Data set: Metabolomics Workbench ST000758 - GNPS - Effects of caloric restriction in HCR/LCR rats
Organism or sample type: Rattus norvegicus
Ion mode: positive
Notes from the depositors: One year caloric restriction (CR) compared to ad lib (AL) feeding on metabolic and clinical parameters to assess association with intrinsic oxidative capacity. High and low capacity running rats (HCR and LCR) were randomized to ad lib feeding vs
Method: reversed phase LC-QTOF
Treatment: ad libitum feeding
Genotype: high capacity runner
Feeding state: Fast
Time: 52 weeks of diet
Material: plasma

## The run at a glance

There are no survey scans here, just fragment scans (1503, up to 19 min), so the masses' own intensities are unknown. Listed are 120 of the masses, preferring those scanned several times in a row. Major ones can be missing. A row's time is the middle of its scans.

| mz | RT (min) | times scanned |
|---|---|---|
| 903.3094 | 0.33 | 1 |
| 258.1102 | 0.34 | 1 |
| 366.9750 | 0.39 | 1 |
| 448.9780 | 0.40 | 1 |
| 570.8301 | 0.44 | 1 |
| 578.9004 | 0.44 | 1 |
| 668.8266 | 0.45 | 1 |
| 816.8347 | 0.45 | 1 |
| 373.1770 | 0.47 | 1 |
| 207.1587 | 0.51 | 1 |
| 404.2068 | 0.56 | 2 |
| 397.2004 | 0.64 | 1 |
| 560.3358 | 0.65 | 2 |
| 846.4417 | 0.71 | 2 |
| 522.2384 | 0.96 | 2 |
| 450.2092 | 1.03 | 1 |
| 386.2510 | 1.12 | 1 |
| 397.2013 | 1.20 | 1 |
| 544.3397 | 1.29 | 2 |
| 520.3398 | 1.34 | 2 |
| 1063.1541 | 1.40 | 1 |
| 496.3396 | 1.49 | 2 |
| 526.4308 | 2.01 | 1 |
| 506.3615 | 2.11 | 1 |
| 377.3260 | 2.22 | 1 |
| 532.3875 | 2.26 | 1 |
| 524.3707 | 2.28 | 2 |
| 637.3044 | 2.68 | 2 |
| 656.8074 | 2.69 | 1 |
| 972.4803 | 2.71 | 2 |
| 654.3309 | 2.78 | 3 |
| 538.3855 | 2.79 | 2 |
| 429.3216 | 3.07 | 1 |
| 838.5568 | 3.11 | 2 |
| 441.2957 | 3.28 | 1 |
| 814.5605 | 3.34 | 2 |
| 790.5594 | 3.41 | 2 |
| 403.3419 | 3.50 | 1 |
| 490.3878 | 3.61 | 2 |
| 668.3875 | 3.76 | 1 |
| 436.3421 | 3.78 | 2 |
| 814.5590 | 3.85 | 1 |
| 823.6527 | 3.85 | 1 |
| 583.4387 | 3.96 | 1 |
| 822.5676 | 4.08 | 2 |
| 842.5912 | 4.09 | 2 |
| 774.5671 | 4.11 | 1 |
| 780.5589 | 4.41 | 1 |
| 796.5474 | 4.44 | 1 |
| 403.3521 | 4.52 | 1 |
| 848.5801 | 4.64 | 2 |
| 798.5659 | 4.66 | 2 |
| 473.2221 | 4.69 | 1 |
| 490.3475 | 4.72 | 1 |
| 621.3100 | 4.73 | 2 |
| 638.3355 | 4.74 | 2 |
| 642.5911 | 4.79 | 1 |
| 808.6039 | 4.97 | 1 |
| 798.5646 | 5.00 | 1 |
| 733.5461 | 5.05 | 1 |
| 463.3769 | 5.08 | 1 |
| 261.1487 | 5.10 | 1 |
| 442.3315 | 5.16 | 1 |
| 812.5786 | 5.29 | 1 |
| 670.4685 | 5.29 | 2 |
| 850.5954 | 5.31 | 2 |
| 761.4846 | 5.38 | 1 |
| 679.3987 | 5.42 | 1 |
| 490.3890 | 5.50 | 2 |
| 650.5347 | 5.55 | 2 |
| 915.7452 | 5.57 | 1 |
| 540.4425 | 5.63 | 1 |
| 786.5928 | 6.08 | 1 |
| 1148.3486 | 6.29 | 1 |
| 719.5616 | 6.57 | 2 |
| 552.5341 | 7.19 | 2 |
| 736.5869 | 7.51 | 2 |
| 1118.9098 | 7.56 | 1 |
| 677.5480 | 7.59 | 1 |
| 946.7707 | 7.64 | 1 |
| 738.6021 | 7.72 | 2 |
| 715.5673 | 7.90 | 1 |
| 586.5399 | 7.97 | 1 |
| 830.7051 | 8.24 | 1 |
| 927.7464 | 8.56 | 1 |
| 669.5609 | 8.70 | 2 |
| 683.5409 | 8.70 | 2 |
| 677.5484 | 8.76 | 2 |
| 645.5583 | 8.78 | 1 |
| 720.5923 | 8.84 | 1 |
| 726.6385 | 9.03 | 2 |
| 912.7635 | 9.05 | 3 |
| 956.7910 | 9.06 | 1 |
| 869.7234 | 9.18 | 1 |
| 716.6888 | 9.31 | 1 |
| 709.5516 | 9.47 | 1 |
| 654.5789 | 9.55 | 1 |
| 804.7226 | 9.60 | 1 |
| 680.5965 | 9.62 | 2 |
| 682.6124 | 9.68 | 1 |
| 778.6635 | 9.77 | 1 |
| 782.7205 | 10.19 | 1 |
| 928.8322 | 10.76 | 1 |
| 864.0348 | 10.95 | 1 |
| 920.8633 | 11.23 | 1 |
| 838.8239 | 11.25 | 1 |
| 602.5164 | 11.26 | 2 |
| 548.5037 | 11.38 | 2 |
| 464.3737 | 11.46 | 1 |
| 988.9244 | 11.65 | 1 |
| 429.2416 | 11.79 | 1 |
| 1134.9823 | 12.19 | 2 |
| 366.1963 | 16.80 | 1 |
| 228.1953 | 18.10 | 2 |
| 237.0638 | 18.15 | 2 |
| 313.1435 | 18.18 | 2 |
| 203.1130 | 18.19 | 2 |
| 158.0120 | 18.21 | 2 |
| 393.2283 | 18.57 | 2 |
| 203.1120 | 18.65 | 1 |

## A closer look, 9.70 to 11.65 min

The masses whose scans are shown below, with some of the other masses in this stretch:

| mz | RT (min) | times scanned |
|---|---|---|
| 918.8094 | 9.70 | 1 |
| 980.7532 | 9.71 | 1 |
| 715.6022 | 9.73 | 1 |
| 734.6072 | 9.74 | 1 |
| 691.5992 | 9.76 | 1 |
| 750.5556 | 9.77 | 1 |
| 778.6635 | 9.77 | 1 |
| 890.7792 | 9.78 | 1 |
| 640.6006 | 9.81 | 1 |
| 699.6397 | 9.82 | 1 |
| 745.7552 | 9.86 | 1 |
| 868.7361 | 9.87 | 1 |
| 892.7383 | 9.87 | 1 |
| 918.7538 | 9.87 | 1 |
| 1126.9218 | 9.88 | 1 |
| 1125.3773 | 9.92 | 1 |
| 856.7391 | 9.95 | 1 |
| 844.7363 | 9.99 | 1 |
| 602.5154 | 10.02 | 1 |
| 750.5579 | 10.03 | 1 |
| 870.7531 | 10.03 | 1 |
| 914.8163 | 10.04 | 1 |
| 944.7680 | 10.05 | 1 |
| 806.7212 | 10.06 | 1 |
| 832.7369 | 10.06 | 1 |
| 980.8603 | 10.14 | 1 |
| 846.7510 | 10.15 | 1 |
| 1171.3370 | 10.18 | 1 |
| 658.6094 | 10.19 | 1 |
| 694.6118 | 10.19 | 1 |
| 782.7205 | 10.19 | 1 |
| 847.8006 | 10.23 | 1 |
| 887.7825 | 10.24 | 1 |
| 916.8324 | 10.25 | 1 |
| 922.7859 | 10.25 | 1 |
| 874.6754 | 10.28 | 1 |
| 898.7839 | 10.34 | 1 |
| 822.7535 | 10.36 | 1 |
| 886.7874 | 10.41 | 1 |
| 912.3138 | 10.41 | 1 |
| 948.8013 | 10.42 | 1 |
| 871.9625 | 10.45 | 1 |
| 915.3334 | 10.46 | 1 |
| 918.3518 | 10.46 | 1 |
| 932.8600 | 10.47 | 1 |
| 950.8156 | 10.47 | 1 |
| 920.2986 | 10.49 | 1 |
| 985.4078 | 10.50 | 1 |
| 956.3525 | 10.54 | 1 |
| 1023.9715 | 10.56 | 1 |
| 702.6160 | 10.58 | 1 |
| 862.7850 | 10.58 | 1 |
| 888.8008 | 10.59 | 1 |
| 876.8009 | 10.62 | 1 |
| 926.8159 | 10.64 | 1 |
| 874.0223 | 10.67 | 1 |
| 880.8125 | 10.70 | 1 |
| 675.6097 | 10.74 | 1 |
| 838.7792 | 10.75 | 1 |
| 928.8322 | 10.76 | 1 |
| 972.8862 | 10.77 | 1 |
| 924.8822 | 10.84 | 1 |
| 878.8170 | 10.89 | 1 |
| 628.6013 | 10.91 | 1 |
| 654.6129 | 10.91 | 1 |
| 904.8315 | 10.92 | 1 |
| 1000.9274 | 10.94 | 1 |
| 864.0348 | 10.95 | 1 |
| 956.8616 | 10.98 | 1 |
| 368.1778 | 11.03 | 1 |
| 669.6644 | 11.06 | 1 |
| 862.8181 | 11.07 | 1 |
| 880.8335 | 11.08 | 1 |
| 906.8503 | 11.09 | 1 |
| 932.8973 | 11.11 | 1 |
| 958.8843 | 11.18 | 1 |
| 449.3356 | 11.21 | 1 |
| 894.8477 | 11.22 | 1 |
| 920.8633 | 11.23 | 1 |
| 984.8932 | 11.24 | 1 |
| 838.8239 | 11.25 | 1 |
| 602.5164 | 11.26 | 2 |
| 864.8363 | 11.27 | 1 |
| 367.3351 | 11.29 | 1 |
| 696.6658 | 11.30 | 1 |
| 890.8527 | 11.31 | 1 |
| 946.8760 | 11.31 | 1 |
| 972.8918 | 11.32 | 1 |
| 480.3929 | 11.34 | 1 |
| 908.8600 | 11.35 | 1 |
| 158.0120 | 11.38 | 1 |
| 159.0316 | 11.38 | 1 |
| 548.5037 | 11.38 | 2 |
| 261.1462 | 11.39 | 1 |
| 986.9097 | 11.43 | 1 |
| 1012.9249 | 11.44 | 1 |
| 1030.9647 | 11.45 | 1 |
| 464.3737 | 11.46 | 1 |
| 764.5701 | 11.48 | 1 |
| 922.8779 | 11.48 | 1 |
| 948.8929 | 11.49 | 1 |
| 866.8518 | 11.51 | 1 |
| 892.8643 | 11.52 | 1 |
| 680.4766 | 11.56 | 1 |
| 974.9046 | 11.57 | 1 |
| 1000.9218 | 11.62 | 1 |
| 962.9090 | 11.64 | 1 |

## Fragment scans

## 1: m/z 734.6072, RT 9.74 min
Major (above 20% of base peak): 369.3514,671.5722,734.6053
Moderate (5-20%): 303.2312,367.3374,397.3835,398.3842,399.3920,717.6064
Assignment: Ion formula probably C48H80NO4+. (p = 0.68).
Candidates for C48H76O4 [M+NH4]+, with the chance of each:
COC(=O)CCCC=CCC=CCC=CCC=CCCCCC(=O)OC1CCC2(C)C(=CCC3C2CCC2(C)C(C(C)CCCC(C)C)CCC32)C1 (in silico) (0.16)
not listed (0.84)

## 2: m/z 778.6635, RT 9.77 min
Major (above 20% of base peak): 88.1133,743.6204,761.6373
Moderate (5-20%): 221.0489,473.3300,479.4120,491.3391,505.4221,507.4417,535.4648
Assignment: Mass differences fit NH3 to 761.6373. Small ions: 88.1133 C5H14N+. Formula: undetermined. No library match.

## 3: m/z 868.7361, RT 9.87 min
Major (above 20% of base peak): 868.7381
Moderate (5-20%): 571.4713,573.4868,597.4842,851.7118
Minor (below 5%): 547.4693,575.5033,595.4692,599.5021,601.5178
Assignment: [M+NH4]+ of TG 52:6, C55H94O6 (rule-based lipid annotation). Only the total of carbons and double bonds is known.

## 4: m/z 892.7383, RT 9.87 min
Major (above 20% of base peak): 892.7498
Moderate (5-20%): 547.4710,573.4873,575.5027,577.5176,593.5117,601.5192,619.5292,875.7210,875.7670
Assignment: triacylglycerol; TG 54:8; C57H94O6; [M+NH4]+.

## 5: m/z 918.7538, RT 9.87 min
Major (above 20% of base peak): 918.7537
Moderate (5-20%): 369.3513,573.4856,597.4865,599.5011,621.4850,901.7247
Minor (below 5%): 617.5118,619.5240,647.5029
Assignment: Level 3: TG 56:9 | C59H96O6 | [M+NH4]+. Sum composition; the individual chains are not resolved.

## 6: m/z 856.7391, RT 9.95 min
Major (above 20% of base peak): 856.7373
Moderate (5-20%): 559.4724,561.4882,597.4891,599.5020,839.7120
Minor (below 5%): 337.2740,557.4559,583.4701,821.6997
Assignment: Level 3: TG 51:5 | C54H94O6 | [M+NH4]+. Sum composition; the individual chains are not resolved.

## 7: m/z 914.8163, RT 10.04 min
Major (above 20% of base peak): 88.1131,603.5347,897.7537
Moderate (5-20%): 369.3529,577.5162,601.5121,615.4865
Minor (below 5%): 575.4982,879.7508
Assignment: Ion formula C58H108NO6+; adduct and structure open. (p = 0.99) Likely class: Glycerolipids.

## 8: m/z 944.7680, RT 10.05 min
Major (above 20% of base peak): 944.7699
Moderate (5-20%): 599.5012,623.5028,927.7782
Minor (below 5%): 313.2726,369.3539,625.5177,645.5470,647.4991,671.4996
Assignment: Level 3: TG 58:10 | C61H98O6 | [M+NH4]+.

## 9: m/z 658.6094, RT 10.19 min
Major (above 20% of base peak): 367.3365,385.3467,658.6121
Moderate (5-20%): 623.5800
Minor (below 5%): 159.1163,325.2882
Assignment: C43H80NO3+; most likely C43H76O3 as [M+NH4]+. No structure assigned.

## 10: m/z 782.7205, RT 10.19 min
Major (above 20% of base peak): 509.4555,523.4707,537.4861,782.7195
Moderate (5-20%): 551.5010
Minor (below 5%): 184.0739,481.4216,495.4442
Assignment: triacylglycerol; TG 45:0; C48H92O6; [M+NH4]+.

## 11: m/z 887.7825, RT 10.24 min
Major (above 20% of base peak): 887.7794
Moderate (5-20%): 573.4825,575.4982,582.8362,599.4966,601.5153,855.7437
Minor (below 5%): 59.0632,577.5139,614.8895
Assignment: Ion formula probably C55H103N2O6+. Another ion of the same compound would help confirm this.

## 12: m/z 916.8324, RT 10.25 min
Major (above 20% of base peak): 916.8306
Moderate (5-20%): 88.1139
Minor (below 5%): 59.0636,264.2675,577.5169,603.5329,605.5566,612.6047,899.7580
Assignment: Ion formula C58H110NO6+; adduct and structure open. This scan alone may not settle the call.

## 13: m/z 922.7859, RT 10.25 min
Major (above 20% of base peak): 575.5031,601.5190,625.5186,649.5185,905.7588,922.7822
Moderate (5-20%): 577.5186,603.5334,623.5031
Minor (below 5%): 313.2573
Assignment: Lipid: TG 56:7 (C59H100O6, [M+NH4]+). Sum composition; the individual chains are not resolved.

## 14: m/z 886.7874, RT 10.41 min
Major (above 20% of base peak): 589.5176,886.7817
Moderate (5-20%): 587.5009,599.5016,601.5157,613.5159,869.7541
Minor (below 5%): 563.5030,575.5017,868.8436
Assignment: Ion formula C56H104NO6+; adduct and structure open. (p = 1.00) Likely class: Glycerolipids.

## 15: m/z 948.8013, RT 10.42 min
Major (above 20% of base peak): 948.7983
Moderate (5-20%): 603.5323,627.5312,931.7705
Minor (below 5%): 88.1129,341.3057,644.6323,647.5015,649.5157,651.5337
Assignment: Ion formula C61H106NO6+; adduct and structure open. (p = 1.00) Likely class: Glycerolipids.

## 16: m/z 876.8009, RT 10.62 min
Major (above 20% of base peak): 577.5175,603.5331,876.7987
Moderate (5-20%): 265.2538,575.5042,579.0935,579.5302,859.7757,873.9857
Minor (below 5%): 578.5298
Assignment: Level 3: TG 52:2 | C55H102O6 | [M+NH4]+.

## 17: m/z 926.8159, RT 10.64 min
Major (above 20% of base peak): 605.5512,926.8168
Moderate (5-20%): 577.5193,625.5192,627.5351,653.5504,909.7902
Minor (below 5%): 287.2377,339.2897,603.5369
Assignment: [M+NH4]+ of TG 56:5, C59H104O6 (rule-based lipid annotation). Only the total of carbons and double bonds is known.

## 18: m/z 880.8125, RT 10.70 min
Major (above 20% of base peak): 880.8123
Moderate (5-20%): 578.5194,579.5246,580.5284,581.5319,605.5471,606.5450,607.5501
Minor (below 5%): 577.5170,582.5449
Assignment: Ion formula probably C55H108NO6+. What was isolated is the M+2 isotope of that ion. (p = 0.59)

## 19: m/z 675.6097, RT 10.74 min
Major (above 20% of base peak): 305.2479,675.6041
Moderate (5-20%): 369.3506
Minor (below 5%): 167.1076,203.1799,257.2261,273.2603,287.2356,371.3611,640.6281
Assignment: Ion formula probably C47H79O2+. (p = 0.68)

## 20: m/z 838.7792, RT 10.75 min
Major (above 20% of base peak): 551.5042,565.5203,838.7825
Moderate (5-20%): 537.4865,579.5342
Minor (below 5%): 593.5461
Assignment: Ion formula probably C52H104NO6+.

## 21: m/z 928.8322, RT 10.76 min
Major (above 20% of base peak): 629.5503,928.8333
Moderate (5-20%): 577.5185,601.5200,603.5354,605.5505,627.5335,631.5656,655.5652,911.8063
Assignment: Lipid: TG 56:4 (C59H106O6, [M+NH4]+).

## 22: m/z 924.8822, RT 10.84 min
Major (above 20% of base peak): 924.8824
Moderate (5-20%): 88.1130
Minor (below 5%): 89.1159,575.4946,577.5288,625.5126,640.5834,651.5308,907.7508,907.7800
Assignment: Ion formula probably C58H116NO6+. What was isolated is the M+2 isotope of that ion. (p = 0.59)

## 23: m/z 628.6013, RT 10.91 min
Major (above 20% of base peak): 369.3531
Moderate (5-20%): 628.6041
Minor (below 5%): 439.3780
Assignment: Level 3: CE 15:0 | C42H74O2 | [M+NH4]+. The spectrum gives chain length, not branching or attachment site.

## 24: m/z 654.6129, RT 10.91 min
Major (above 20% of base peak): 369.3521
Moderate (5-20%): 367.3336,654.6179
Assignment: Ion formula probably C42H81NNaO2+. Another ion of the same compound would help confirm this. (p = 0.60)

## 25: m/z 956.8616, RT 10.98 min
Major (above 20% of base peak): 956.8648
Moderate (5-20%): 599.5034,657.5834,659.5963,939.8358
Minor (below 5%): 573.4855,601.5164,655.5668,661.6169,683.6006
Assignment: [M+NH4]+ of TG 58:4, C61H110O6 (rule-based lipid annotation). Sum composition; the individual chains are not resolved.

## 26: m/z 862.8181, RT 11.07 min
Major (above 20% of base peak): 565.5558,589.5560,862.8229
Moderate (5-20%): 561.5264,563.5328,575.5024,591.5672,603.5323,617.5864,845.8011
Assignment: Ion formula probably C55H108NO5+.

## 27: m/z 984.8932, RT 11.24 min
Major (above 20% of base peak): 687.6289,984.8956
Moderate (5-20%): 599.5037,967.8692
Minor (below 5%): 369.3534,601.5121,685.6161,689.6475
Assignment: [M+NH4]+ of TG 60:4, C63H114O6 (rule-based lipid annotation). Only the total of carbons and double bonds is known.

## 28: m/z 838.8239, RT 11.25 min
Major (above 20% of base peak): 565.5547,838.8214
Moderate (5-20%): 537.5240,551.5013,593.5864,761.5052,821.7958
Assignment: Ion formula probably C53H108NO5+.

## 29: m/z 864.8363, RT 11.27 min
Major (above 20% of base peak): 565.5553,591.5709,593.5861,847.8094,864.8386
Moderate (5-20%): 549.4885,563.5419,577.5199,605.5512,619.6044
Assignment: Ion formula probably C55H110NO5+.

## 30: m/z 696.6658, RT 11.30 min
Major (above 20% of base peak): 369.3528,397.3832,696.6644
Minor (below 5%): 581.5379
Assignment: [M+NH4]+ of C47H82O2: SE 29:1/18:1, CCCCCCCCC=CCCCCCCCC(=O)OC1CCC2(C)C(=CCC3C2CCC2(C)C(C(C)CCC(CC)C(C)C)CCC32)C1, or an isomer much like it. (p = 0.96). Likely class: Steroids and steroid derivatives.
Candidates for C47H82O2 [M+NH4]+, with the chance of each:
SE 29:1/18:1, CCCCCCCCC=CCCCCCCCC(=O)OC1CCC2(C)C(=CCC3C2CCC2(C)C(C(C)CCC(CC)C(C)C)CCC32)C1 (0.28)
not listed (0.72)

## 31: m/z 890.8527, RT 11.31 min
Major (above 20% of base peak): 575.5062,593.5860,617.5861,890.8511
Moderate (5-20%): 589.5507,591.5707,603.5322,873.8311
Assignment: Ion formula probably C57H112NO5+.

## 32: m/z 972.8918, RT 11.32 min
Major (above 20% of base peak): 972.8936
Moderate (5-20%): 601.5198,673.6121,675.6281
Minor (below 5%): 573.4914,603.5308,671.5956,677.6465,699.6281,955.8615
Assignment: Level 3: TG 59:3 | C62H114O6 | [M+NH4]+. Only the total of carbons and double bonds is known.

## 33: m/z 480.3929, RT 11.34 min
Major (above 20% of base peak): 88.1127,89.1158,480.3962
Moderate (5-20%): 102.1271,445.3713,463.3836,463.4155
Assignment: Small ions: 102.1271 C6H16N+, 88.1127 C5H14N+. Formula: undetermined. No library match.

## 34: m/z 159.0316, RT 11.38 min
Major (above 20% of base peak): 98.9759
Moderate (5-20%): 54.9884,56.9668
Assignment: Likely inorganic or metal-containing ion. (p = 0.80)

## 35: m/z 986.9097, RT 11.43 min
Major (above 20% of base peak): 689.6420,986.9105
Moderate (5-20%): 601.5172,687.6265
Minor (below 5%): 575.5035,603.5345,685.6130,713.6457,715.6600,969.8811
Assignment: Lipid: TG 60:3 (C63H116O6, [M+NH4]+). Sum composition; the individual chains are not resolved.

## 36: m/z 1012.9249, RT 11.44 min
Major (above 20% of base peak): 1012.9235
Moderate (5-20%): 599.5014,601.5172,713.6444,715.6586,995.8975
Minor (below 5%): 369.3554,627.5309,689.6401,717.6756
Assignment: Lipid: TG 62:4 (C65H118O6, [M+NH4]+).

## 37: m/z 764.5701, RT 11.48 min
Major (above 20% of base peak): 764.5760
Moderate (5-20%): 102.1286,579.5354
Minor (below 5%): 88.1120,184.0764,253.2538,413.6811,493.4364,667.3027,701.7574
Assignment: Small ions: 102.1286 C6H16N+, 88.1120 C5H14N+. Formula: undetermined. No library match.

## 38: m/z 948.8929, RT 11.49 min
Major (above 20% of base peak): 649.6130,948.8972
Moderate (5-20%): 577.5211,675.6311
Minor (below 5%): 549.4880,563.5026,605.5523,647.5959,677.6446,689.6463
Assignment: Lipid: TG 57:1 (C60H114O6, [M+NH4]+). Sum composition; the individual chains are not resolved.

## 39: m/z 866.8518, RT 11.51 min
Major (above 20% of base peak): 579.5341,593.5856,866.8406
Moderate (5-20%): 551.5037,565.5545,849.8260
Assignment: Ion formula probably C55H112NO5+.

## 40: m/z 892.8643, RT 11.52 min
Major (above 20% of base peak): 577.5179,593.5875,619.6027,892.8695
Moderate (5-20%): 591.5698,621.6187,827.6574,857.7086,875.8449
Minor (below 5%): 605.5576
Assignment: Ion formula probably C57H114NO5+.

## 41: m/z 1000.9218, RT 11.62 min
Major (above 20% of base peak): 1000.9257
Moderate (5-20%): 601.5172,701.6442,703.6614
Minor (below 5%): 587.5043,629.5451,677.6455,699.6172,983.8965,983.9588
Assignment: [M+NH4]+ of TG 61:3, C64H118O6 (rule-based lipid annotation). Only the total of carbons and double bonds is known.

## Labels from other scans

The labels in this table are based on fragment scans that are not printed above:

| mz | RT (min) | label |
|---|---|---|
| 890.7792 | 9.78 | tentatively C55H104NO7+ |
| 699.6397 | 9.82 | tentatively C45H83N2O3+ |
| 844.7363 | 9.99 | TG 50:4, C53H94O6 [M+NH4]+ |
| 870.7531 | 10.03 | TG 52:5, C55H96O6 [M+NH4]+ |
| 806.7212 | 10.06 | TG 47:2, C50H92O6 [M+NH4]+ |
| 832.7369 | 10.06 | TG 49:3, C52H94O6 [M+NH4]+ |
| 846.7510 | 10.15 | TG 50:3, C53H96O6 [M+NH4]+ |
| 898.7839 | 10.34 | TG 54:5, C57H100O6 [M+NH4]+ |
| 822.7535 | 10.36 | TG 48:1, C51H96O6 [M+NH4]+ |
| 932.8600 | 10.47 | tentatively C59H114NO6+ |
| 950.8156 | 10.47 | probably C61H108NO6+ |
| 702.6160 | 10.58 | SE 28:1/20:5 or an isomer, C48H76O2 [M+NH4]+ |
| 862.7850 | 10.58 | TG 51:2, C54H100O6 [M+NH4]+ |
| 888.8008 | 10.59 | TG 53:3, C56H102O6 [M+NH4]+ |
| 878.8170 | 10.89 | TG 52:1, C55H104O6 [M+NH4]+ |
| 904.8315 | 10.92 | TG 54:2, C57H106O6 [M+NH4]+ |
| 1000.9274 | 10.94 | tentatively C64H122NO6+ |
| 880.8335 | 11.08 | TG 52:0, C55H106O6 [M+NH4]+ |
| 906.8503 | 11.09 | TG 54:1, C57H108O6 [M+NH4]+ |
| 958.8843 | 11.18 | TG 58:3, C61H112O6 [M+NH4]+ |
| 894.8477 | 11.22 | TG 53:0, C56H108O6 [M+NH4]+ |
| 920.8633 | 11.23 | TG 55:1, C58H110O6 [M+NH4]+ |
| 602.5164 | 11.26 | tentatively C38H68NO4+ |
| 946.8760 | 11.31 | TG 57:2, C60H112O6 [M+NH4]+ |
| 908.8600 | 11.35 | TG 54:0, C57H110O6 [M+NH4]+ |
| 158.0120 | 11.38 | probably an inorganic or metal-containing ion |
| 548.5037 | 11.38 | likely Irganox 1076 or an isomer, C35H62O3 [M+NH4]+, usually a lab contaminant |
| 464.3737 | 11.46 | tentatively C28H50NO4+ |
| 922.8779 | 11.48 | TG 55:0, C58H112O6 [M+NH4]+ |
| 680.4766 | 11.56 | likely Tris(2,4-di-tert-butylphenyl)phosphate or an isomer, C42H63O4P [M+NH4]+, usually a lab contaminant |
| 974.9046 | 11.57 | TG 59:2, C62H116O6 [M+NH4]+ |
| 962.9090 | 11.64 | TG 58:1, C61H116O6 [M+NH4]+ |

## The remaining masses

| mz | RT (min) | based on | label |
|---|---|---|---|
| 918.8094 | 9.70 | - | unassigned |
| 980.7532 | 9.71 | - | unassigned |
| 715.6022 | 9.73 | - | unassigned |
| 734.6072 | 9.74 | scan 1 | tentatively C48H80NO4+ |
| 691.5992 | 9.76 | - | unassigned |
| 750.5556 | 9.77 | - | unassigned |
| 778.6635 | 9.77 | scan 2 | unassigned |
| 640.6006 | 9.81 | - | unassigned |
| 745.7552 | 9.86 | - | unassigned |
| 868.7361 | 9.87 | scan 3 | TG 52:6, C55H94O6 [M+NH4]+ |
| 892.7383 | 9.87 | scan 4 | TG 54:8, C57H94O6 [M+NH4]+ |
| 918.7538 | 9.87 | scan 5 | TG 56:9, C59H96O6 [M+NH4]+ |
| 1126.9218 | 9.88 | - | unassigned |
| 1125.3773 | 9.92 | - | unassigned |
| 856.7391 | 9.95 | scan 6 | TG 51:5, C54H94O6 [M+NH4]+ |
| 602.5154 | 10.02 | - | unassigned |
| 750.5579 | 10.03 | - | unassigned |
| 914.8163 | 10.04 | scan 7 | C58H108NO6+ |
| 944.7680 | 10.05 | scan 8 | TG 58:10, C61H98O6 [M+NH4]+ |
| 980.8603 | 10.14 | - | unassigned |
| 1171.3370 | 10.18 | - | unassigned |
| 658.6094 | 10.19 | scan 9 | probably C43H76O3 [M+NH4]+ |
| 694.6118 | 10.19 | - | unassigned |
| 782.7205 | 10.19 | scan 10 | TG 45:0, C48H92O6 [M+NH4]+ |
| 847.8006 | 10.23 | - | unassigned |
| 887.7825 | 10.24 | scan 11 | tentatively C55H103N2O6+ |
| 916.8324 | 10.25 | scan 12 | probably C58H110NO6+ |
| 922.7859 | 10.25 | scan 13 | TG 56:7, C59H100O6 [M+NH4]+ |
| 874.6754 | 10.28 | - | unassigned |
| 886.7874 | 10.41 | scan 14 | C56H104NO6+ |
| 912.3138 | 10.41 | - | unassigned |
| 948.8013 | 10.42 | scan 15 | C61H106NO6+ |
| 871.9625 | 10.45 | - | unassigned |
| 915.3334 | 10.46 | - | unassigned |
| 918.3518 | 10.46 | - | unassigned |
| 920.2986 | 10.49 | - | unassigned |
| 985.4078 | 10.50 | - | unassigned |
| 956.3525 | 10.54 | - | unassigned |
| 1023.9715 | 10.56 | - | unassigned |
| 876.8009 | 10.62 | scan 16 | TG 52:2, C55H102O6 [M+NH4]+ |
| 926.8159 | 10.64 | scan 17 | TG 56:5, C59H104O6 [M+NH4]+ |
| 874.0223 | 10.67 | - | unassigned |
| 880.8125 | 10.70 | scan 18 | perhaps an isotope peak of C55H108NO6+ |
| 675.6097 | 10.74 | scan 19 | tentatively C47H79O2+ |
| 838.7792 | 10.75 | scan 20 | tentatively C52H104NO6+ |
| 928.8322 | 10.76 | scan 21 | TG 56:4, C59H106O6 [M+NH4]+ |
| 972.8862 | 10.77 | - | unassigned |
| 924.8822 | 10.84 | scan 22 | perhaps an isotope peak of C58H116NO6+ |
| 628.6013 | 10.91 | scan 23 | CE 15:0, C42H74O2 [M+NH4]+ |
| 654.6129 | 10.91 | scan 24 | tentatively C42H81NNaO2+ |
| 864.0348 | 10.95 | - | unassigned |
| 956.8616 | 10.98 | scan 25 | TG 58:4, C61H110O6 [M+NH4]+ |
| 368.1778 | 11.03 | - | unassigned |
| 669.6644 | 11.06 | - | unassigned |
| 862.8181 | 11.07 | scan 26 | tentatively C55H108NO5+ |
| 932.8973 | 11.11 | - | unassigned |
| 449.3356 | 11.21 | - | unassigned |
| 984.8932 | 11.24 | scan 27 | TG 60:4, C63H114O6 [M+NH4]+ |
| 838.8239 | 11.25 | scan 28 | tentatively C53H108NO5+ |
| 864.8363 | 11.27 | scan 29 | tentatively C55H110NO5+ |
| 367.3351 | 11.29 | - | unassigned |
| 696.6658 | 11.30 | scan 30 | SE 29:1/18:1 or an isomer, C47H82O2 [M+NH4]+ |
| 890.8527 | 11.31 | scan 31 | tentatively C57H112NO5+ |
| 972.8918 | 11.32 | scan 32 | TG 59:3, C62H114O6 [M+NH4]+ |
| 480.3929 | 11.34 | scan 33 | unassigned |
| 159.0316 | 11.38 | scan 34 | probably an inorganic or metal-containing ion |
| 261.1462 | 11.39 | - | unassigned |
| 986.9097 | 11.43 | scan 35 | TG 60:3, C63H116O6 [M+NH4]+ |
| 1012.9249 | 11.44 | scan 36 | TG 62:4, C65H118O6 [M+NH4]+ |
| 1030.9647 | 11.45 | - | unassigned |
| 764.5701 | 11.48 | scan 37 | unassigned |
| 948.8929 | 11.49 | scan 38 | TG 57:1, C60H114O6 [M+NH4]+ |
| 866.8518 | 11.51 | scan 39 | tentatively C55H112NO5+ |
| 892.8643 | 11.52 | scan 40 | tentatively C57H114NO5+ |
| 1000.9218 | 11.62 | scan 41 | TG 61:3, C64H118O6 [M+NH4]+ |